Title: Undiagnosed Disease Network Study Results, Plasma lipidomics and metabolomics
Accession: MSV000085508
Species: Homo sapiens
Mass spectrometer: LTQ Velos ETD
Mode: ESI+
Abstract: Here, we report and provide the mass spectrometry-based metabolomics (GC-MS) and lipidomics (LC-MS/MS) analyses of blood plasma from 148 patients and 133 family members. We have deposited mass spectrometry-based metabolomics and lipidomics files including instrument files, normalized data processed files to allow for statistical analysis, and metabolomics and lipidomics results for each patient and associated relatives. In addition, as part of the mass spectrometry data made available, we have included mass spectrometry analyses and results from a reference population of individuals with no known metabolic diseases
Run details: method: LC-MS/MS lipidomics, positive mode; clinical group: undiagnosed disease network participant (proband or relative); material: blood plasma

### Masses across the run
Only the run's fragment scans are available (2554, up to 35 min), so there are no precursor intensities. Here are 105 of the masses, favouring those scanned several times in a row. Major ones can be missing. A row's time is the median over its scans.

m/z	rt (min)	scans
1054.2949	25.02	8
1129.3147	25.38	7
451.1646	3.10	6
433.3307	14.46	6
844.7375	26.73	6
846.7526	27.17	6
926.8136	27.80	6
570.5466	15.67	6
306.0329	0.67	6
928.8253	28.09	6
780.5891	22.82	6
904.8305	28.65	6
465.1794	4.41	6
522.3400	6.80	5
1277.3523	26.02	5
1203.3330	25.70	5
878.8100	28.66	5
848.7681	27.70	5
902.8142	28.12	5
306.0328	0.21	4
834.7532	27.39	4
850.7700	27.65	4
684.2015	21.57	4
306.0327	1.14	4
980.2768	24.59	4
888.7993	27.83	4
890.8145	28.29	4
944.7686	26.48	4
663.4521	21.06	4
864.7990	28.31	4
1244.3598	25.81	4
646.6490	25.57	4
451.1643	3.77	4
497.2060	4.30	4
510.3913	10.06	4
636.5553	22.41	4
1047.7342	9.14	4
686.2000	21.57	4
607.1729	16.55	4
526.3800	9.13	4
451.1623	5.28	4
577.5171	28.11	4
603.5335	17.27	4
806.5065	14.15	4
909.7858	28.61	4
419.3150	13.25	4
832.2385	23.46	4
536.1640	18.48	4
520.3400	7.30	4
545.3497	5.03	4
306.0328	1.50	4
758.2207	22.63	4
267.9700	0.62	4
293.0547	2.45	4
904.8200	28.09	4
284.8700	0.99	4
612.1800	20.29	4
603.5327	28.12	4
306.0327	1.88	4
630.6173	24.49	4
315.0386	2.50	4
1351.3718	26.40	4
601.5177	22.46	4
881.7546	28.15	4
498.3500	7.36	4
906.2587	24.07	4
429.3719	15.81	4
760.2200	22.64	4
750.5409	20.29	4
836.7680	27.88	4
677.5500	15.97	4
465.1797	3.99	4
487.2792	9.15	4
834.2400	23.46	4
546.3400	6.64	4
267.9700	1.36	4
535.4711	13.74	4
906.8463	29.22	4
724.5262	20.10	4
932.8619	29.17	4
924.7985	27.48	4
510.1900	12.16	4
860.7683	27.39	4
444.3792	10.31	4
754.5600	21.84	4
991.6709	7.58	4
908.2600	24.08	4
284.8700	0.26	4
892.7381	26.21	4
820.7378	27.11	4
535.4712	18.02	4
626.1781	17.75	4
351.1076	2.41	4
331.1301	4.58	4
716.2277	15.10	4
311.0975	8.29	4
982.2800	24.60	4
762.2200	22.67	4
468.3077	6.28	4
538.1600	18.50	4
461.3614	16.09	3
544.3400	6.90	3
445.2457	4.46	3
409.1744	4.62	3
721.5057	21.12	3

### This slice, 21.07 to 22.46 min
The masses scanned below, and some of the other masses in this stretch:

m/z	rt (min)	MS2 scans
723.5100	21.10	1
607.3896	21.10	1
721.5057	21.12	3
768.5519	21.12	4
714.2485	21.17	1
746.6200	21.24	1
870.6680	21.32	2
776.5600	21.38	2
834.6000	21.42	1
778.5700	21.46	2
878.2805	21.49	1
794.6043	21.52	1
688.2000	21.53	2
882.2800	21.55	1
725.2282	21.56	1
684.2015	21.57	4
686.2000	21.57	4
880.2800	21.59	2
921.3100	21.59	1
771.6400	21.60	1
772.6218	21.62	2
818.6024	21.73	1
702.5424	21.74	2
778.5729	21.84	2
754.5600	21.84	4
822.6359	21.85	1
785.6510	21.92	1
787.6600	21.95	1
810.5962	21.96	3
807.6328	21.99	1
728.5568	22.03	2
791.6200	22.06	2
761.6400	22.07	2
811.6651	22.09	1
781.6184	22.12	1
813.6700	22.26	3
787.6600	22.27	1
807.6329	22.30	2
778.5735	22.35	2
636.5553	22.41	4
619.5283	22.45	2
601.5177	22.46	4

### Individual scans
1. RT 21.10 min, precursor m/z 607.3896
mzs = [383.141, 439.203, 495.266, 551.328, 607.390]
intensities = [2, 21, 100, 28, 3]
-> Likely formula C38H55O4P ([M+H]+, ion C38H56O4P+). Class: Organic phosphoric acids and derivatives.
Candidates for C38H55O4P [M+H]+, with the chance of each:
  CC(C)(C)c1ccc(OP(=O)(Oc2ccc(C(C)(C)C)cc2C(C)(C)C)Oc2ccc(C(C)(C)C)cc2C(C)(C)C)cc1 (in silico) 16%
  (2-tert-butylphenyl) bis(2,4-ditert-butylphenyl) phosphate, CC(C)(C)c1ccc(OP(=O)(Oc2ccccc2C(C)(C)C)Oc2ccc(C(C)(C)C)cc2C(C)(C)C)c(C(C)(C)C)c1 4%
  not listed 80%
Peaks:
  439.203 = C26H32O4P+
  495.266 = C30H40O4P+
  551.328 = C34H48O4P+
  607.390 = C38H56O4P+ precursor

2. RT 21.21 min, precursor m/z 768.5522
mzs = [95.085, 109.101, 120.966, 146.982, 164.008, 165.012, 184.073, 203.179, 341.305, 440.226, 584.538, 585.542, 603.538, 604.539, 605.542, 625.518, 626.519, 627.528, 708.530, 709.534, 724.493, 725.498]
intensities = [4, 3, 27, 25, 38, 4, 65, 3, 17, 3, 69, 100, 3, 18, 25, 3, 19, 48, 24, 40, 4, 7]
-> Ion formula probably C43H79NO8P+. Class: Glycerophospholipids.
Peaks:
  184.073 = C5H15NO4P+
  341.305 = C21H41O3+
  584.538 = C39H70NO2+
  604.539 = C39H72O4+•
  708.530 = C41H75NO6P+

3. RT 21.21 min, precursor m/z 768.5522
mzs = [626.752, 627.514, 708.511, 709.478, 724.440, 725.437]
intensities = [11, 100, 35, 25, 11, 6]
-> Ion formula probably C43H79NO8P+. Class: Glycerophospholipids. This scan alone may not settle the call.
Peaks:
  708.511 = C41H73O7P+•
  709.478 = C40H70O8P+

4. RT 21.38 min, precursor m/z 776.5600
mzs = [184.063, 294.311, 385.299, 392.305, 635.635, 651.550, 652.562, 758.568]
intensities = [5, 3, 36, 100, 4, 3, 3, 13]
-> Ion formula C45H79NO7P+; adduct and structure open. Class: Glycerophospholipids. This scan alone may not settle the call.
Peaks:
  385.299 = C25H39NO2+•

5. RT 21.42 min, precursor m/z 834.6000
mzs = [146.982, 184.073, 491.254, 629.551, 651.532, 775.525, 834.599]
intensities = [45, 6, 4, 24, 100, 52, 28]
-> Ion formula probably C46H86NNaO8P+.
Peaks:
  146.982 = C2H5NaO4P+
  629.551 = C41H73O4+
  775.525 = C43H77NaO8P+
  834.599 = C46H86NNaO8P+ precursor

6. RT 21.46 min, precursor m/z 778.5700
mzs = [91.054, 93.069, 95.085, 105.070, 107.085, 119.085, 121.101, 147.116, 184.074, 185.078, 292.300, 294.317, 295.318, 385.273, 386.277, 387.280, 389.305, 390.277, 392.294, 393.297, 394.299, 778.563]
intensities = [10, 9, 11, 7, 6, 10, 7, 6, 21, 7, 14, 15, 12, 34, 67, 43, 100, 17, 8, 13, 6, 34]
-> Ion formula probably C45H81NO7P+. This scan alone may not settle the call.
Peaks:
  91.054 = C7H7+
  93.069 = C7H9+
  95.085 = C7H11+
  105.070 = C8H9+
  107.085 = C8H11+
  119.085 = C9H11+
  121.101 = C9H13+
  147.116 = C11H15+
  184.074 = C5H15NO4P+
  292.300 = C20H38N+
  294.317 = C20H40N+
  389.305 = C25H41O3+
  390.277 = C20H41NO4P+

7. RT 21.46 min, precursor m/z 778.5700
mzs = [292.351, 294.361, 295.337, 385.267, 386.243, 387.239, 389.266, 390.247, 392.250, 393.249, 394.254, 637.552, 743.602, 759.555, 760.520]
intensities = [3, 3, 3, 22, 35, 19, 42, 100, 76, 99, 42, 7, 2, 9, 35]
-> Likely formula C45H80NO7P ([M+H]+, ion C45H81NO7P+). This scan alone may not settle the call.

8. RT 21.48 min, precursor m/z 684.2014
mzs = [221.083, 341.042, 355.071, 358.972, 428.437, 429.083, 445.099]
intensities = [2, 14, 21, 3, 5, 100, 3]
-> Reads as siloxane background ion. This scan alone may not settle the call.

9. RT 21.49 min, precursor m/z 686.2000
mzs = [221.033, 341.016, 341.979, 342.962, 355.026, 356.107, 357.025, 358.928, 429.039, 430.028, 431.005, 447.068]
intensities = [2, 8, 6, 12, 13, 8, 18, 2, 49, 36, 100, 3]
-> Reads as siloxane background ion. This scan alone may not settle the call.

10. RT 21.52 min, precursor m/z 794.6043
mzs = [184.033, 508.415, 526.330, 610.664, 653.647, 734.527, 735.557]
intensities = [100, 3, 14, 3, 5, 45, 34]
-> Ion formula probably C46H85NO7P+.

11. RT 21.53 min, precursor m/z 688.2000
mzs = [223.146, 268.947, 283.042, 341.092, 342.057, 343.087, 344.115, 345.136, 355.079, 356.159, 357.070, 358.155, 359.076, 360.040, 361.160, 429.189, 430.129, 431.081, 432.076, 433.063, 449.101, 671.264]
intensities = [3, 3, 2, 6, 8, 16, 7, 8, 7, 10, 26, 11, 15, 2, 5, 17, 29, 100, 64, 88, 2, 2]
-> Formula candidates: C34H35NNaO13+ 0.10.

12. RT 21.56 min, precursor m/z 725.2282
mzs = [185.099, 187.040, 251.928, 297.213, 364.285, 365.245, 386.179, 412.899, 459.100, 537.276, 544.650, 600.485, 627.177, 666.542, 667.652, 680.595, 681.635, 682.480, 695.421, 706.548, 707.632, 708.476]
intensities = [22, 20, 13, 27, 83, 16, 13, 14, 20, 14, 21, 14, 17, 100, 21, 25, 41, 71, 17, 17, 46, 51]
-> Ion formula probably C33H41O18+. This scan alone may not settle the call. Some main peaks are unassigned, so the spectrum may be mixed.

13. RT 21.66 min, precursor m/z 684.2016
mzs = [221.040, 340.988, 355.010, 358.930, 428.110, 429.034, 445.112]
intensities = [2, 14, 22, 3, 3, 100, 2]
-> Reads as siloxane background ion. This scan alone may not settle the call.

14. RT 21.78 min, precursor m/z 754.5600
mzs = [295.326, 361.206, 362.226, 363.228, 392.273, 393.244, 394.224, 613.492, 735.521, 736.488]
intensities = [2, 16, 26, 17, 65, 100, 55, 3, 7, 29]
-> Formula candidates: C39H81NO10P+ 0.20.

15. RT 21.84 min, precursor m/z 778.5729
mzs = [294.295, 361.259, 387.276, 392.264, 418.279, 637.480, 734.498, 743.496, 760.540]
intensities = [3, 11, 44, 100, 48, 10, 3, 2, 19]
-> Ion formula probably C45H81NO7P+.

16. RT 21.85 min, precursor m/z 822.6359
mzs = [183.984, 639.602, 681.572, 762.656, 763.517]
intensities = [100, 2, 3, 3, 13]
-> Ion formula probably C48H89NO7P+. This scan alone may not settle the call. Some main peaks are unassigned, so the spectrum may be mixed.

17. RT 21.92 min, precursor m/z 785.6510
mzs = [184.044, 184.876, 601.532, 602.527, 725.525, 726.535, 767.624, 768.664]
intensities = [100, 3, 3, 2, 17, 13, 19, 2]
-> Likely formula C45H89N2O6P ([M+H]+, ion C45H90N2O6P+).

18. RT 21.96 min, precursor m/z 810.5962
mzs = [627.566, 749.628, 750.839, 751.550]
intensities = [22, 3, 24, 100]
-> Ion formula C44H86NNaO8P+; adduct and structure open. This scan alone may not settle the call.
Peaks:
  627.566 = C40H76NaO3+

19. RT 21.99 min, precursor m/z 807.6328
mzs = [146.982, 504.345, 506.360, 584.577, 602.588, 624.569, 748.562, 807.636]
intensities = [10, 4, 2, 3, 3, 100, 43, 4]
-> Elutes with scan 17, and the two masses fit one molecule, C45H89N2O6P, as [M+H]+ there and [M+Na]+ here. A weak lead: SM 40:2;O2, C45H89N2O6P, [M+Na]+.
Peaks:
  146.982 = C2H5NaO4P+
  748.562 = C42H80NNaO6P+
  807.636 = C45H89N2NaO6P+ precursor

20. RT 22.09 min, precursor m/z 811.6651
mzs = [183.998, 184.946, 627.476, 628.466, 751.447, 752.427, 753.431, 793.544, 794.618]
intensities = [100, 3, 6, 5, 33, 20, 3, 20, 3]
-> Ion formula probably C47H92N2O6P+. This scan alone may not settle the call.

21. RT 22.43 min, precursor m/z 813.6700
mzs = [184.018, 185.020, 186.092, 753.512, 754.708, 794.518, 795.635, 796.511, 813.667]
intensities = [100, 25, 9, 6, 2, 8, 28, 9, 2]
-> Ion formula probably C47H92N2O6P+. The selected precursor is its M+2 isotope peak.

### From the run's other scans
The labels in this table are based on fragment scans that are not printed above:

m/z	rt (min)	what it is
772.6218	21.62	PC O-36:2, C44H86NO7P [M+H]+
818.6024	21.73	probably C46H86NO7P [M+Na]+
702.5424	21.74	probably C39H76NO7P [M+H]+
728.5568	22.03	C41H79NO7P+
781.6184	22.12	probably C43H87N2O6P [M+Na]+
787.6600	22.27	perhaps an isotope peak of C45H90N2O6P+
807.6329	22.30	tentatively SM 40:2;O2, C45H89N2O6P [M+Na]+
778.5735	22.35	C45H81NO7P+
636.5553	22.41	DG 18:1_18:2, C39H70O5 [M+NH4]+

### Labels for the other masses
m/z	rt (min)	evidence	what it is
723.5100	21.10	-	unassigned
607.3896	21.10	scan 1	probably C38H55O4P [M+H]+
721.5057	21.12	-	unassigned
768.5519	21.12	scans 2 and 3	tentatively C43H79NO8P+
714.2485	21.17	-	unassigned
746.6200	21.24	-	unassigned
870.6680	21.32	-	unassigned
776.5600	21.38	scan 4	probably C45H79NO7P+
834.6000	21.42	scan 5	tentatively C46H86NNaO8P+
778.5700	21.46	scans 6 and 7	probably C45H80NO7P [M+H]+
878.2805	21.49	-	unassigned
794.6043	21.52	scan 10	tentatively C46H85NO7P+
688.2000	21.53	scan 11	unassigned
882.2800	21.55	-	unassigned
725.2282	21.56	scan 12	tentatively C33H41O18+ (the spectrum may be mixed)
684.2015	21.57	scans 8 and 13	probably a siloxane background ion
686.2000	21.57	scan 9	probably a siloxane background ion
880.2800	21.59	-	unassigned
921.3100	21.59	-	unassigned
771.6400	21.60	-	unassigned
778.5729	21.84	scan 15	tentatively C45H81NO7P+
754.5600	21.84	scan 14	unassigned
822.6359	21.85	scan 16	tentatively C48H89NO7P+ (the spectrum may be mixed)
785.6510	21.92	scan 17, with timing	probably [M+H]+ of the molecule that gives 807.6328 (tentatively SM 40:2;O2)
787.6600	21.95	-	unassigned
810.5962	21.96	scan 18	probably C44H86NNaO8P+
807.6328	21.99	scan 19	tentatively SM 40:2;O2, C45H89N2O6P [M+Na]+
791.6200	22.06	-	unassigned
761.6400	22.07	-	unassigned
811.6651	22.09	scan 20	tentatively C47H92N2O6P+
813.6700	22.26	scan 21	perhaps an isotope peak of C47H92N2O6P+
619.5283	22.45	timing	probably [M+H]+ of the molecule that gives 636.5553 (DG 18:1_18:2)
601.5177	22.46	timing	probably [M+H-H2O]+ of the molecule that gives 636.5553 (DG 18:1_18:2)

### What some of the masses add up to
- At 21.99 min, 2 masses probably come from one molecule, tentatively SM 40:2;O2 (C45H89N2O6P): 807.6328 [M+Na]+ and 785.6510 [M+H]+.
- At 22.41 min, 3 masses probably come from one molecule, DG 18:1_18:2 (C39H70O5): 636.5553 [M+NH4]+, 619.5283 [M+H]+ and 601.5177 [M+H-H2O]+.